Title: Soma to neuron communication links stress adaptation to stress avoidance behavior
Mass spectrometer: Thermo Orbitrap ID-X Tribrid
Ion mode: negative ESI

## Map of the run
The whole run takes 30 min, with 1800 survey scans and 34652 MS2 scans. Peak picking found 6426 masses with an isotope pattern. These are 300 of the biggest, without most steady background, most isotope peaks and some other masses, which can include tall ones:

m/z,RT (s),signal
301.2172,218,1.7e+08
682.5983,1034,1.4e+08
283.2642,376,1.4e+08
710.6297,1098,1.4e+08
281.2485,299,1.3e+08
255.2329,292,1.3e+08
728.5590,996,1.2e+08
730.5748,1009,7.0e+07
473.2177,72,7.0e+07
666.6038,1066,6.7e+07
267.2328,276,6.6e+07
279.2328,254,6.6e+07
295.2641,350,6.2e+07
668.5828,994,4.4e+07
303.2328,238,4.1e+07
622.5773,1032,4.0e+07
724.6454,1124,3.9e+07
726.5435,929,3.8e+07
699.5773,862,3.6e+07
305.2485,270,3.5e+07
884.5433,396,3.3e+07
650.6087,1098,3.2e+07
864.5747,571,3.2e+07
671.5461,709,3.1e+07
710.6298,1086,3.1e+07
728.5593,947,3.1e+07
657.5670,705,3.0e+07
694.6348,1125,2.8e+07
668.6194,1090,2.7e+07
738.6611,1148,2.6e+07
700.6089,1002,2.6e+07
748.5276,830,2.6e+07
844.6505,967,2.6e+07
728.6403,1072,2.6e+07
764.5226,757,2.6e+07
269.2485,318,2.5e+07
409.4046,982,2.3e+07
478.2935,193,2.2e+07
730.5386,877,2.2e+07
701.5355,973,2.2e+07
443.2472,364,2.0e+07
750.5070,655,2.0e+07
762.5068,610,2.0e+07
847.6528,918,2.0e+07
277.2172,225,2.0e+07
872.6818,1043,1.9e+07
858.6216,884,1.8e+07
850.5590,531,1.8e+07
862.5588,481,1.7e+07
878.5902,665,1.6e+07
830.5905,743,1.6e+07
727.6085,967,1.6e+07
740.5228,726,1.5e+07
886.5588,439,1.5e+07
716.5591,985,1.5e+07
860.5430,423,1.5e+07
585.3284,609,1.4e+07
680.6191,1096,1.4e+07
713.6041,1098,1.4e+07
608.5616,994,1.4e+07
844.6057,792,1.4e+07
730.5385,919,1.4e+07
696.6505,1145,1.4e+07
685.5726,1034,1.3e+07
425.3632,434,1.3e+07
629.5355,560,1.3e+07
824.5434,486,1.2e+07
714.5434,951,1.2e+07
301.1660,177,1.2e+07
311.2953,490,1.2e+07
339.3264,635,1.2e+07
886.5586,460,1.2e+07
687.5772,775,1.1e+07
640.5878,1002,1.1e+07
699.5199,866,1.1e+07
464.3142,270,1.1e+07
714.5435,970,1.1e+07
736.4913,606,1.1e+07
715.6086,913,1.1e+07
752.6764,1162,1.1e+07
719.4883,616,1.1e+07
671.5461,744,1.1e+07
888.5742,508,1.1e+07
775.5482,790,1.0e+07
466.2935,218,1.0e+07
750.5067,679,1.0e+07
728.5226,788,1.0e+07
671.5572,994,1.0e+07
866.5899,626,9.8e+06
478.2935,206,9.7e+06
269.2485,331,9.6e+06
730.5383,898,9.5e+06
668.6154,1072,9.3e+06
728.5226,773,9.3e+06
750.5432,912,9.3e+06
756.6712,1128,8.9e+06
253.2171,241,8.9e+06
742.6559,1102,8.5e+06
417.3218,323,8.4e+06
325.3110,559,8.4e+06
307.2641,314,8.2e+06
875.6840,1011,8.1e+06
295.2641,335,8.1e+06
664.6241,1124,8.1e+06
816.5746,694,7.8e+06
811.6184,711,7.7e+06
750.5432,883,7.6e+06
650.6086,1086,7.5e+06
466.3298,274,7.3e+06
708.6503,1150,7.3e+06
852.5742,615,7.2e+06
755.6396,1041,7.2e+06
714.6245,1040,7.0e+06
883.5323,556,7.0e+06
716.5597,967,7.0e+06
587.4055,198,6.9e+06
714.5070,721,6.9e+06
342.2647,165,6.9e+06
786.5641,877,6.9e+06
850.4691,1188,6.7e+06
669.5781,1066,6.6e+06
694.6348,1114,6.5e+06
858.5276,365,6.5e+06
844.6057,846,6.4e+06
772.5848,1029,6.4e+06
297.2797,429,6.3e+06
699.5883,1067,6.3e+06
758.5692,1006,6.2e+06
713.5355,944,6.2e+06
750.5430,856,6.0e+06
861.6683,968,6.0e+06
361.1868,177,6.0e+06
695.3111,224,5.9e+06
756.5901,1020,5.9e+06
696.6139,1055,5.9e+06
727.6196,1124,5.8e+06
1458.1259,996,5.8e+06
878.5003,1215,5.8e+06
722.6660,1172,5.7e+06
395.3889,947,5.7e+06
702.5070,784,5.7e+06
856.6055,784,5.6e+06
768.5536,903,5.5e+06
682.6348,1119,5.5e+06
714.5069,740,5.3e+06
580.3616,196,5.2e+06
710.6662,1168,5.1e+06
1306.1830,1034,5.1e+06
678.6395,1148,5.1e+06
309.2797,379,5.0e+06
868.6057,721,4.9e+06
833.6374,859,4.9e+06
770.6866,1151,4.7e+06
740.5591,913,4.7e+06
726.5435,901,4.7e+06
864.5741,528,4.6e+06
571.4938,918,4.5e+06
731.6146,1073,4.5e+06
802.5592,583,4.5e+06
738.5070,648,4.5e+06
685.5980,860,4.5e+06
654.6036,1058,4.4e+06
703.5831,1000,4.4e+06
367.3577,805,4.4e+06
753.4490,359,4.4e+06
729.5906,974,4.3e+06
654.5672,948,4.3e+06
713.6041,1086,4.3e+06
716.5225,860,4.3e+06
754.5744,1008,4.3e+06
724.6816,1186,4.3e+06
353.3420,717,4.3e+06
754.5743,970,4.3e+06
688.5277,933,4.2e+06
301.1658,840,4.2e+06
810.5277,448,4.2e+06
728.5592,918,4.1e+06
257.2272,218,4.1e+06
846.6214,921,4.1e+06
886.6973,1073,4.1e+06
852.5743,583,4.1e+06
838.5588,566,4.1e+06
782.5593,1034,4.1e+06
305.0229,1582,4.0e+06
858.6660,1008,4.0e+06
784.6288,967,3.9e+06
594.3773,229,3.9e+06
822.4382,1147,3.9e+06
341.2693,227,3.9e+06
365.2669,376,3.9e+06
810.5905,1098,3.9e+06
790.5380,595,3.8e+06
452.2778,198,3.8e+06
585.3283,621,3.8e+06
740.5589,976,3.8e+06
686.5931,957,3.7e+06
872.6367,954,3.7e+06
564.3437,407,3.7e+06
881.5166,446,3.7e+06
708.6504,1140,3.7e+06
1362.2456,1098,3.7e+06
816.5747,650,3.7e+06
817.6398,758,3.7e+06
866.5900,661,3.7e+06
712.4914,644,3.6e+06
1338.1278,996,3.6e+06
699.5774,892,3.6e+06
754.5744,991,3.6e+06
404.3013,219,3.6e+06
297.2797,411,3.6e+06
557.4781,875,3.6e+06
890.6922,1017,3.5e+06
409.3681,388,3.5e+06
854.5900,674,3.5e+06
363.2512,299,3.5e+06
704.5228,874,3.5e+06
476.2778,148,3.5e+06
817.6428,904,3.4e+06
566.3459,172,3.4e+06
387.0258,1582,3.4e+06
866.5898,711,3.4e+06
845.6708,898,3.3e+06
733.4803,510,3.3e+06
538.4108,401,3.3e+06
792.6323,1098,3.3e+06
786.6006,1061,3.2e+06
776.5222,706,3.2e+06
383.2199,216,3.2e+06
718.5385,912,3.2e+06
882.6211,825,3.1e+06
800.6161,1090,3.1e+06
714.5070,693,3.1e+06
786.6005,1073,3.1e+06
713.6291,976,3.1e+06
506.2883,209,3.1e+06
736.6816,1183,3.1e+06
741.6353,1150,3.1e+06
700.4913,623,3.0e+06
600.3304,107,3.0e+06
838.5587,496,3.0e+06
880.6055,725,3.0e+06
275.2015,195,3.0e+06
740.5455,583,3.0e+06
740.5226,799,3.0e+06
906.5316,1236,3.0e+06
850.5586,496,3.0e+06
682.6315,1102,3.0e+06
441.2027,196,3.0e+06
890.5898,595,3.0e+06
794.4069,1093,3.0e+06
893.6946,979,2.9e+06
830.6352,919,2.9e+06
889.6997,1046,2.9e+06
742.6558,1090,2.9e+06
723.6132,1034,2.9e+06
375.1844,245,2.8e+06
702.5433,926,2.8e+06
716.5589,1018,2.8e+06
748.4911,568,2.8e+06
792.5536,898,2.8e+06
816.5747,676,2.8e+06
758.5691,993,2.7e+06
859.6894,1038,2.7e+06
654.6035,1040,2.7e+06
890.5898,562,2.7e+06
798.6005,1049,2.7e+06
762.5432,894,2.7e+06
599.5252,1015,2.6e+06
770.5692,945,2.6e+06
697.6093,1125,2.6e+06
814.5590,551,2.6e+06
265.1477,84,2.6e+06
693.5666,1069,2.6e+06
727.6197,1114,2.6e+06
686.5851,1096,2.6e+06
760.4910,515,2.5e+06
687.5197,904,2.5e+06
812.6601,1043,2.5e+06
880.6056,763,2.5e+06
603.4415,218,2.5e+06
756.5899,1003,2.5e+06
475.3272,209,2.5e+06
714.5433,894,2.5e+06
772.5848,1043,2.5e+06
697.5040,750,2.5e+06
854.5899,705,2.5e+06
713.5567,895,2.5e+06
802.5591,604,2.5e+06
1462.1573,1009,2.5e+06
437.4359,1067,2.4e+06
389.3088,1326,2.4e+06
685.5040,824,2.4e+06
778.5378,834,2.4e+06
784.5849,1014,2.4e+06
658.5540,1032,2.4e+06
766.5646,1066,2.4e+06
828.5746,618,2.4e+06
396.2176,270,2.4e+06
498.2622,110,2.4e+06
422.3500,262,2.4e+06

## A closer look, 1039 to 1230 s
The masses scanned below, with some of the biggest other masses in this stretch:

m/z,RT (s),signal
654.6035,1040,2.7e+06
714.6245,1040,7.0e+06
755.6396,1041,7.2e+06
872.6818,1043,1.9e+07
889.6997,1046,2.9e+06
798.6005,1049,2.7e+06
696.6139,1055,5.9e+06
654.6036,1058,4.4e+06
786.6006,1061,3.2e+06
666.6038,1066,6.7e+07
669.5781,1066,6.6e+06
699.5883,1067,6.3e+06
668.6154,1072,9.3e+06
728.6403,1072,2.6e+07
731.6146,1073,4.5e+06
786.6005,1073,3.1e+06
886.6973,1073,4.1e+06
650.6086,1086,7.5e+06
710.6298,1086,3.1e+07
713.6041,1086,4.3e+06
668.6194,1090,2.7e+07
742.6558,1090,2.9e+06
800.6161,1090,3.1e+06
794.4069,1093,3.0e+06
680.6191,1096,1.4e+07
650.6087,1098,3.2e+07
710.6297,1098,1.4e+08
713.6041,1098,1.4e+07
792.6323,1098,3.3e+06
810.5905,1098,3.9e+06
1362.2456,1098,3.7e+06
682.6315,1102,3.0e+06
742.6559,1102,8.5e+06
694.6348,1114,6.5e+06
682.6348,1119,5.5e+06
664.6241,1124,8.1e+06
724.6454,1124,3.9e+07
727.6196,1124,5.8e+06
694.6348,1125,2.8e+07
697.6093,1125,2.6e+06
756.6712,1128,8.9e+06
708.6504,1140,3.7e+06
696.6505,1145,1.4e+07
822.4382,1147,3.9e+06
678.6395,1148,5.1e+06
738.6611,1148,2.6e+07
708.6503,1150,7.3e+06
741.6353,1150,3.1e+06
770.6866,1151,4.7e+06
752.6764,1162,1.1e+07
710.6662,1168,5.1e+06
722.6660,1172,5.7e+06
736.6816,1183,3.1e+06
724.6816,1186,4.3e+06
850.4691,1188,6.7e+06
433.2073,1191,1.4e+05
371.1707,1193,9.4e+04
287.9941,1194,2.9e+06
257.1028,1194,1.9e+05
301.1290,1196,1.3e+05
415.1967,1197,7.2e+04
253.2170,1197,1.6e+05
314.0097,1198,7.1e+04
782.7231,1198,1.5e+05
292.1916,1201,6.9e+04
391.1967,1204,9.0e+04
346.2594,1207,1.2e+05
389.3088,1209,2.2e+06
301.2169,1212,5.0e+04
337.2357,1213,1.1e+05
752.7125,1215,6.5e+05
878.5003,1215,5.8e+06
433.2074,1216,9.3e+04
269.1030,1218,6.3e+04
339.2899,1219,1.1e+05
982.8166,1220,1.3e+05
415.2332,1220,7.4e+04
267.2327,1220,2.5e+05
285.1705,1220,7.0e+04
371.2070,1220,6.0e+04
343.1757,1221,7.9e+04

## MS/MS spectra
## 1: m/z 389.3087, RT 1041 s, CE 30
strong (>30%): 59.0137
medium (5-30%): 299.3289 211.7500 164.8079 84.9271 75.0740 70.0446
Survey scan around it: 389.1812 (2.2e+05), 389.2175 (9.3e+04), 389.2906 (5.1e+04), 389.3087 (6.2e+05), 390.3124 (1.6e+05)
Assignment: Candidate ion formulas, none certain: C22H45O3S- 0.28.

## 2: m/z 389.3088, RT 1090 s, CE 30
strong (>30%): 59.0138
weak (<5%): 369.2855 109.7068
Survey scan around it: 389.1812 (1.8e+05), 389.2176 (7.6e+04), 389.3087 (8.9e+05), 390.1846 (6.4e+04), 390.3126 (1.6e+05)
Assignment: Tentative composition C22H45O3S-. This scan alone may not settle the call. Confidence 0.71.
Annotated peaks:
59.0138 C2H3O2-

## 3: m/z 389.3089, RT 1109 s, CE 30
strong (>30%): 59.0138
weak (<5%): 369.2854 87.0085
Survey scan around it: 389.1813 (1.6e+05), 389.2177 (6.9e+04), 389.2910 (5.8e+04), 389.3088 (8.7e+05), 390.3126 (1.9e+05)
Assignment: Candidate ion formulas, none certain: C22H45O3S- 0.60. If right, neutral C22H46O3S, [M-H]-.

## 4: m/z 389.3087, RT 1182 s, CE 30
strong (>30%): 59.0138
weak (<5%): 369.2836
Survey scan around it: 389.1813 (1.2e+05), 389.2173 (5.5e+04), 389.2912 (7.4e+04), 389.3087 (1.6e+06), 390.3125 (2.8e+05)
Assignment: Level 4: C22H46O3S | [M-H]-.
Annotated peaks:
59.0138 C2H3O2-

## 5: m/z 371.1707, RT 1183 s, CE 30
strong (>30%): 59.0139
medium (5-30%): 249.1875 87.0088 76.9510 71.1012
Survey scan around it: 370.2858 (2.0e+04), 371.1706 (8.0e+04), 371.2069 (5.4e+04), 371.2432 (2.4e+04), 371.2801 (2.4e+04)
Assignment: Tentative composition C18H27O8-. Confidence 0.86. The spectrum may be mixed.
Annotated peaks:
87.0088 C3H3O3-
59.0139 C2H3O2-

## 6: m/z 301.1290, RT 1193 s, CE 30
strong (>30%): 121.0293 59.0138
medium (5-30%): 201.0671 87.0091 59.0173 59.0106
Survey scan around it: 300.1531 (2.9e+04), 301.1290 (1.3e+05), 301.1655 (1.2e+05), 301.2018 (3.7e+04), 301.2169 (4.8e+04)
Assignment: Ion formula C14H21O7-; adduct and structure open. This scan alone may not settle the call. Confidence 0.95. The spectrum may be mixed.
Annotated peaks:
121.0293 C7H5O2- (C7H16O5 lost)
87.0091 C3H3O3-
59.0138 C2H3O2-

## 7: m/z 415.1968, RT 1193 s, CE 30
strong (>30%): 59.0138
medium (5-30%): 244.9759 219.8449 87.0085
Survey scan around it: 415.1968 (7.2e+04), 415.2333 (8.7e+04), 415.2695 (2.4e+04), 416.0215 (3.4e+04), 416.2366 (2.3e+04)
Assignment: Tentative composition C20H31O9-. Confidence 0.88. The spectrum may be mixed.
Annotated peaks:
87.0085 C3H3O3-
59.0138 C2H3O2-

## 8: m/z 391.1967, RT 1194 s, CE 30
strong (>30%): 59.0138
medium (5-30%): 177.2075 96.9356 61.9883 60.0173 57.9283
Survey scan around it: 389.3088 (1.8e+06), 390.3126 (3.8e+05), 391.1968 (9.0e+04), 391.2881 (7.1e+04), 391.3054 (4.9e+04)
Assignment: Tentative composition C18H31O9-. This scan alone may not settle the call. Confidence 0.86. The spectrum may be mixed.
Annotated peaks:
59.0138 C2H3O2-

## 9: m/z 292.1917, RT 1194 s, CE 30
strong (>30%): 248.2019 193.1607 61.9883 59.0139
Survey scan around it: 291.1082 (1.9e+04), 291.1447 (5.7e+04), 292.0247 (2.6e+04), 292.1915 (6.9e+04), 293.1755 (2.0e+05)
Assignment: Tentative composition C17H26NO3-. This ion alone may not settle the call. Confidence 0.53. The spectrum may be mixed.
Annotated peaks:
248.2019 C16H26NO- (CO2 lost)
193.1607 C13H21O- (C4H5NO2 lost)
59.0139 C2H3O2-

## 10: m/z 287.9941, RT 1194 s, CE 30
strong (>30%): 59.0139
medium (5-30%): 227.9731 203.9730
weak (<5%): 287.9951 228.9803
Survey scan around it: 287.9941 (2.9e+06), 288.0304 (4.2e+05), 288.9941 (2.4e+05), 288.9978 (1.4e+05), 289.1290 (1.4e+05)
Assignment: Neutral losses: C2H4O2 to 227.9731. Candidate ion formulas, none certain: C8H8N3O5P2- 0.67. If right, neutral C8H9N3O5P2, [M-H]-. Assuming C8H8N3O5P2-: fragments: 227.9731 C6H4N3O3P2-, 203.9730 C4H4N3O3P2-, 59.0139 C2H3O2-.

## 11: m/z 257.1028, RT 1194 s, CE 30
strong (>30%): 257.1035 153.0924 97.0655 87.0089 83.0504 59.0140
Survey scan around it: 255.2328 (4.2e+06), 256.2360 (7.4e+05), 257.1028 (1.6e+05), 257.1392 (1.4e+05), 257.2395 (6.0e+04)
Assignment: Ion C12H17O6-, likely [M-H]- of C12H18O6; structure open. Confidence 0.76. The spectrum may be mixed.
Annotated peaks:
257.1035 precursor
153.0924 C9H13O2- (C3H4O4 lost)
97.0655 C6H9O- (C6H8O5 lost)
87.0089 C3H3O3- (C9H14O3 lost)
83.0504 C5H7O- (C7H10O5 lost)
59.0140 C2H3O2- (C10H14O4 lost)

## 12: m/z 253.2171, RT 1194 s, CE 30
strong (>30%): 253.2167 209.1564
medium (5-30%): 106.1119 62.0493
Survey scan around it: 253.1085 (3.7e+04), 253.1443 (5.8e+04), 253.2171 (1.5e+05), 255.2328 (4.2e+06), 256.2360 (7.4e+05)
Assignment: Tentative composition C16H29O2-. The spectrum may be mixed.

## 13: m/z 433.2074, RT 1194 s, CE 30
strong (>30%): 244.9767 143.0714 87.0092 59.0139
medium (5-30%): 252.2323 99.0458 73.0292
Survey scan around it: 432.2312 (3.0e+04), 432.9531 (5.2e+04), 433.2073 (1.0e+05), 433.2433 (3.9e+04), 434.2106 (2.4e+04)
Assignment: Tentative composition C20H33O10-. This scan alone may not settle the call. Confidence 0.71. The spectrum may be mixed.
Annotated peaks:
143.0714 C7H11O3-
99.0458 C5H7O2-
87.0092 C3H3O3-
73.0292 C3H5O2-
59.0139 C2H3O2-

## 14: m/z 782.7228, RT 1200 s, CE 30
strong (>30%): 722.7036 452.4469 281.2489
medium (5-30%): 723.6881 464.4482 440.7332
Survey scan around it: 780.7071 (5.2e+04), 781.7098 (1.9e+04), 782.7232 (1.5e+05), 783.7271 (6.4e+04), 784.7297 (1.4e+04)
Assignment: Lipid Cer 46:0;O3 (C46H93NO4, [M+CH3COO]-); chains and positions are not fixed. Confidence 0.98.
Annotated peaks:
723.6881 C46H91O5- (C2H5NO lost)
722.7036 C46H92NO4- (C2H4O2 lost)
464.4482 C30H58NO2-
452.4469 C29H58NO2-
281.2489 C18H33O2-

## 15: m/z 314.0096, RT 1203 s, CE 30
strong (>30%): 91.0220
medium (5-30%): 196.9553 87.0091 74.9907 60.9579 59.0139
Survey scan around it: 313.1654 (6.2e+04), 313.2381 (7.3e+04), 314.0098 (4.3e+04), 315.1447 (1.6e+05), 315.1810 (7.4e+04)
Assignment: Candidate ion formulas, none certain: C13H7F3NO3S- 0.24. The spectrum may be mixed.

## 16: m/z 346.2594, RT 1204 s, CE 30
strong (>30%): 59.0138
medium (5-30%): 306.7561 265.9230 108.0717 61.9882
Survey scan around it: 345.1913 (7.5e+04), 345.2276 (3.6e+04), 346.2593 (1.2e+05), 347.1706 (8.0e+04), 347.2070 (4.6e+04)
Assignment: Ion formula C18H36NO5-; adduct and structure open. Confidence 0.98.
Annotated peaks:
59.0138 C2H3O2-

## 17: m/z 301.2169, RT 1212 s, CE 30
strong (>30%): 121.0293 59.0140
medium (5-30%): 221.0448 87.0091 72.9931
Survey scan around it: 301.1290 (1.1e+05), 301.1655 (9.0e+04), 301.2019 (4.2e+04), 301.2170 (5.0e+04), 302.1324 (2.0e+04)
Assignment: Ion C20H29O2-, likely [M-H]- of C20H30O2; structure open. Confidence 0.92.
Annotated peaks:
121.0293 C7H5O2- (C13H24 lost)
59.0140 C2H3O2-

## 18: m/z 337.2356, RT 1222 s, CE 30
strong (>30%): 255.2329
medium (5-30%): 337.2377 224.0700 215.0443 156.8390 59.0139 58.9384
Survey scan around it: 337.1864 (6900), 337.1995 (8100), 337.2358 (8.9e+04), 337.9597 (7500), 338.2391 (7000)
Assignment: Ion formula C18H34NaO4-; adduct and structure open. This ion alone may not settle the call. Confidence 0.94.
Annotated peaks:
337.2377 precursor
255.2329 C16H31O2- (C2H3NaO2 lost)
59.0139 C2H3O2-

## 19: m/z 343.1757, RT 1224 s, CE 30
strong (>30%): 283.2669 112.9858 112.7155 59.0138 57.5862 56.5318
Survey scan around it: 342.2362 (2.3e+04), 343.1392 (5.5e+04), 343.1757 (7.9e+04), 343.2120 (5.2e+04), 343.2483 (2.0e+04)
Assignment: Tentative composition C17H27O7-. Some main peaks are unassigned, so the spectrum may be mixed. The spectrum may be mixed.

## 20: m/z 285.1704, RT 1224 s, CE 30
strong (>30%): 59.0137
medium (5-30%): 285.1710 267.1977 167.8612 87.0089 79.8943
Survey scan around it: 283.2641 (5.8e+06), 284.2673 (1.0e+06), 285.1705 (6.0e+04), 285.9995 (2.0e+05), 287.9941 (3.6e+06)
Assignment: Tentative composition C15H25O5-. Confidence 0.87. The spectrum may be mixed.
Annotated peaks:
285.1710 precursor
87.0089 C3H3O3- (C12H22O2 lost)
59.0137 C2H3O2-

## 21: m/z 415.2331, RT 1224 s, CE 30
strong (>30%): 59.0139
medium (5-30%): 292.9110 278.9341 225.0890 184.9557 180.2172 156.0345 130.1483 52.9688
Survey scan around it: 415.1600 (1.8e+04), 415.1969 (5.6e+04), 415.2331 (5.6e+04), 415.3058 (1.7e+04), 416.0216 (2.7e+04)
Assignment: Tentative composition C21H35O8-. This scan alone may not settle the call. Some main peaks are unassigned, so the spectrum may be mixed. The spectrum may be mixed.

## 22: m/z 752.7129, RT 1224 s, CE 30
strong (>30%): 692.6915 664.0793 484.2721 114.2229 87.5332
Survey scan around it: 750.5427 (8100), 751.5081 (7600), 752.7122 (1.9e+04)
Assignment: Probably Cer 46:0;O2, C46H93NO3, as [M+HCOO]-. Some main peaks are unassigned, so the spectrum may be mixed.

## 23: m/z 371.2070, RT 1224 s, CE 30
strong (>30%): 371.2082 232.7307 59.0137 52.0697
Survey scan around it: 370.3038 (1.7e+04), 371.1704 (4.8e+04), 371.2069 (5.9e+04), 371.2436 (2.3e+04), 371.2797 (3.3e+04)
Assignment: Tentative composition C19H31O7-. Confidence 0.89. The spectrum may be mixed.
Annotated peaks:
371.2082 precursor
59.0137 C2H3O2-

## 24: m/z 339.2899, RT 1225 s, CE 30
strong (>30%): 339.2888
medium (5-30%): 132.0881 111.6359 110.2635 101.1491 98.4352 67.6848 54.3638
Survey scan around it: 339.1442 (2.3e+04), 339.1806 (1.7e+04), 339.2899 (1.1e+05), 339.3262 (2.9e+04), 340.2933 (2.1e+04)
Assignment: Tentative composition C21H39O3-. This scan alone may not settle the call.

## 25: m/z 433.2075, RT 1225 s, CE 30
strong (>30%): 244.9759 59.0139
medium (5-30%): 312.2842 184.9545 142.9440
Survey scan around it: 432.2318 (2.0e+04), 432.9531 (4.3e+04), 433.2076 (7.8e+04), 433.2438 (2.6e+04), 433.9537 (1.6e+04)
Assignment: Tentative composition C20H33O10-. This ion alone may not settle the call. Some main peaks are unassigned, so the spectrum may be mixed. The spectrum may be mixed.

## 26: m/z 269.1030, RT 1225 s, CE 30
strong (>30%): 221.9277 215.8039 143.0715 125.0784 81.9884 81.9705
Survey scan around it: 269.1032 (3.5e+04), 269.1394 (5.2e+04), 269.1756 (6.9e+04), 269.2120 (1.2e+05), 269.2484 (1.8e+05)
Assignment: Tentative composition C13H17O6-. This scan alone may not settle the call. The spectrum may be mixed.

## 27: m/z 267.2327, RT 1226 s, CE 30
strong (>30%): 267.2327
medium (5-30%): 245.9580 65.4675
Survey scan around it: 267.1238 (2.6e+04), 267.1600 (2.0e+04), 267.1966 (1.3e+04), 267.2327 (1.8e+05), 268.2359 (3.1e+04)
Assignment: Ion formula C17H31O2-; adduct and structure open. May be an in-source fragment.

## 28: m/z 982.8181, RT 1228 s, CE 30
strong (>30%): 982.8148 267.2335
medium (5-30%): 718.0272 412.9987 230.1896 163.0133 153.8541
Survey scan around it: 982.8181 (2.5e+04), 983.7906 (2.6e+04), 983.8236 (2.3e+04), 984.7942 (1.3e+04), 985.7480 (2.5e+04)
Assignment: Tentative composition C58H113NO8P-. This scan alone may not settle the call. Confidence 0.83.
Annotated peaks:
982.8148 precursor
267.2335 C17H31O2-

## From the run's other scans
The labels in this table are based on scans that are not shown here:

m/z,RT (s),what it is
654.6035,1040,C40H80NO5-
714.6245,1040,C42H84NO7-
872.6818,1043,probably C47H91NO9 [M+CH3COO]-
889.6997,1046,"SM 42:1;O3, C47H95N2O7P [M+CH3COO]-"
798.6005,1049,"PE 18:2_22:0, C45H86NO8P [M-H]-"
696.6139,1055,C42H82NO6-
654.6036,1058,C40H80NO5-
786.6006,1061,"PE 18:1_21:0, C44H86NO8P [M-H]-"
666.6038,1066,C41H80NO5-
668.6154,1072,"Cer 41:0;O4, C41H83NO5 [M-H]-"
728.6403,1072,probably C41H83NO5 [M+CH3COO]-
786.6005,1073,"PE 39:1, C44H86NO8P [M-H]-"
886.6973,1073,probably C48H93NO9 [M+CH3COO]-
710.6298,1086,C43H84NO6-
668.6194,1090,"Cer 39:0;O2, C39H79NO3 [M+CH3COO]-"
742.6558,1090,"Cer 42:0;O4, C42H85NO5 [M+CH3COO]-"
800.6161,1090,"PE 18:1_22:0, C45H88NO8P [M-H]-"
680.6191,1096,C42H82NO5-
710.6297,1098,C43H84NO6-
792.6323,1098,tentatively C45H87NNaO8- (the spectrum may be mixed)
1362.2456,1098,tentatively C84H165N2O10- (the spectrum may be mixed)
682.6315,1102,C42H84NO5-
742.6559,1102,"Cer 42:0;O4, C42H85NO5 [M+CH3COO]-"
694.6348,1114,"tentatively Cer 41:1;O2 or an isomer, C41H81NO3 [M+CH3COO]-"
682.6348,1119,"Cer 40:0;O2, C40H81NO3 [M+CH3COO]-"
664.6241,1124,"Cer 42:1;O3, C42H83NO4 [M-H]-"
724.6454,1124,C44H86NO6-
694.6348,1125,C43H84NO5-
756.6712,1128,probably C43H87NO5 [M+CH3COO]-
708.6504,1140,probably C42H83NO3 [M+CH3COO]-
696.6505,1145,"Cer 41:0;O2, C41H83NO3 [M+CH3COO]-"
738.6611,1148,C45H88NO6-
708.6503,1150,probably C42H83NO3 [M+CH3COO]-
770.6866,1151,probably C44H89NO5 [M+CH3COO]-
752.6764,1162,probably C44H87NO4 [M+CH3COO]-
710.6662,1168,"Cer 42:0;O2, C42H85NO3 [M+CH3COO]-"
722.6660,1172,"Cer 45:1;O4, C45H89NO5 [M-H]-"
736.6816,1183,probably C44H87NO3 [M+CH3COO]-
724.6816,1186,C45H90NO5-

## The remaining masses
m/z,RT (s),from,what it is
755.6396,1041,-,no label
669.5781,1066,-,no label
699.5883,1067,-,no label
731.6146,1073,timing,probably [M+NO3]- of the molecule that gives 728.6403 (C41H83NO5)
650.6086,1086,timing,probably [M-H]- of the molecule that gives 710.6298 (C41H81NO4)
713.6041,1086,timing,probably [M+NO3]- of the molecule that gives 710.6298 (C41H81NO4)
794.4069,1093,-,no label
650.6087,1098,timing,probably [M-H]- of the molecule that gives 710.6297 (C41H81NO4)
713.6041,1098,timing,probably [M+NO3]- of the molecule that gives 710.6297 (C41H81NO4)
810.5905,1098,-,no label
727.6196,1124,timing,probably [M+NO3]- of the molecule that gives 664.6241 (Cer 42:1;O3)
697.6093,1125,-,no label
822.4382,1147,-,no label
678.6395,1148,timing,probably [M-H]- of the molecule that gives 738.6611 (C43H85NO4)
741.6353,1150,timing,probably [M+NO3]- of the molecule that gives 738.6611 (C43H85NO4)
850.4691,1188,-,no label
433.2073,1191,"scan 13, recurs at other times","tentatively C20H33O10- (the spectrum may be mixed) (perhaps background, or a peak's tail)"
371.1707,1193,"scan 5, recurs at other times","tentatively C18H27O8- (the spectrum may be mixed) (perhaps background, or a peak's tail)"
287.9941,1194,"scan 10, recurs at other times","no label (perhaps background, or a peak's tail)"
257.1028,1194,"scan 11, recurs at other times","probably C12H18O6 [M-H]- (the spectrum may be mixed) (perhaps background, or a peak's tail)"
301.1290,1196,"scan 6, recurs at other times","probably C14H21O7- (the spectrum may be mixed) (perhaps background, or a peak's tail)"
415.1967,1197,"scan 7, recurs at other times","tentatively C20H31O9- (the spectrum may be mixed) (perhaps background, or a peak's tail)"
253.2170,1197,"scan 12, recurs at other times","tentatively C16H29O2- (the spectrum may be mixed) (perhaps background, or a peak's tail)"
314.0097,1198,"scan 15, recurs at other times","no label (perhaps background, or a peak's tail)"
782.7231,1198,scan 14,"Cer 46:0;O3, C46H93NO4 [M+CH3COO]-"
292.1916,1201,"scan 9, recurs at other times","tentatively C17H26NO3- (the spectrum may be mixed) (perhaps background, or a peak's tail)"
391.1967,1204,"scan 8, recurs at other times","tentatively C18H31O9- (the spectrum may be mixed) (perhaps background, or a peak's tail)"
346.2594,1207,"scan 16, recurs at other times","C18H36NO5- (perhaps background, or a peak's tail)"
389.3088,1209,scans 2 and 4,probably C22H46O3S [M-H]-
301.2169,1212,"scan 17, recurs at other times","probably C20H30O2 [M-H]- (perhaps background, or a peak's tail)"
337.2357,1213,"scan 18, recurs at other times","probably C18H34NaO4- (perhaps background, or a peak's tail)"
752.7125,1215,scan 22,"likely Cer 46:0;O2, C46H93NO3 [M+HCOO]- (the spectrum may be mixed)"
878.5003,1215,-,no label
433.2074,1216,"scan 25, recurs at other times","tentatively C20H33O10- (the spectrum may be mixed) (perhaps background, or a peak's tail)"
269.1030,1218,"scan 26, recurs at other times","tentatively C13H17O6- (the spectrum may be mixed) (perhaps background, or a peak's tail)"
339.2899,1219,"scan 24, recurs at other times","tentatively C21H39O3- (perhaps background, or a peak's tail)"
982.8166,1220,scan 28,tentatively C58H113NO8P-
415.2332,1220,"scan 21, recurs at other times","tentatively C21H35O8- (the spectrum may be mixed) (perhaps background, or a peak's tail)"
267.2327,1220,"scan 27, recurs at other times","probably C17H31O2- (perhaps background, or a peak's tail)"
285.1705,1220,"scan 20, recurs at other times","tentatively C15H25O5- (the spectrum may be mixed) (perhaps background, or a peak's tail)"
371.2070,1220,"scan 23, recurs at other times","tentatively C19H31O7- (the spectrum may be mixed) (perhaps background, or a peak's tail)"
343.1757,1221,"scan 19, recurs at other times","tentatively C17H27O7- (the spectrum may be mixed) (perhaps background, or a peak's tail)"

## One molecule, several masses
- At 1072 s, 2 masses probably come from one molecule, C41H83NO5: 728.6403 [M+CH3COO]- and 731.6146 [M+NO3]-.
- At 1086 s, 3 masses probably come from one molecule, C41H81NO4: 710.6298 [M+CH3COO]-, 650.6086 [M-H]- and 713.6041 [M+NO3]-.
- At 1098 s, 3 masses probably come from one molecule, C41H81NO4: 710.6297 [M+CH3COO]-, 650.6087 [M-H]- and 713.6041 [M+NO3]-.
- At 1124 s, 2 masses probably come from one molecule, Cer 42:1;O3 (C42H83NO4): 664.6241 [M-H]- and 727.6196 [M+NO3]-.
- At 1148 s, 3 masses probably come from one molecule, C43H85NO4: 738.6611 [M+CH3COO]-, 678.6395 [M-H]- and 741.6353 [M+NO3]-.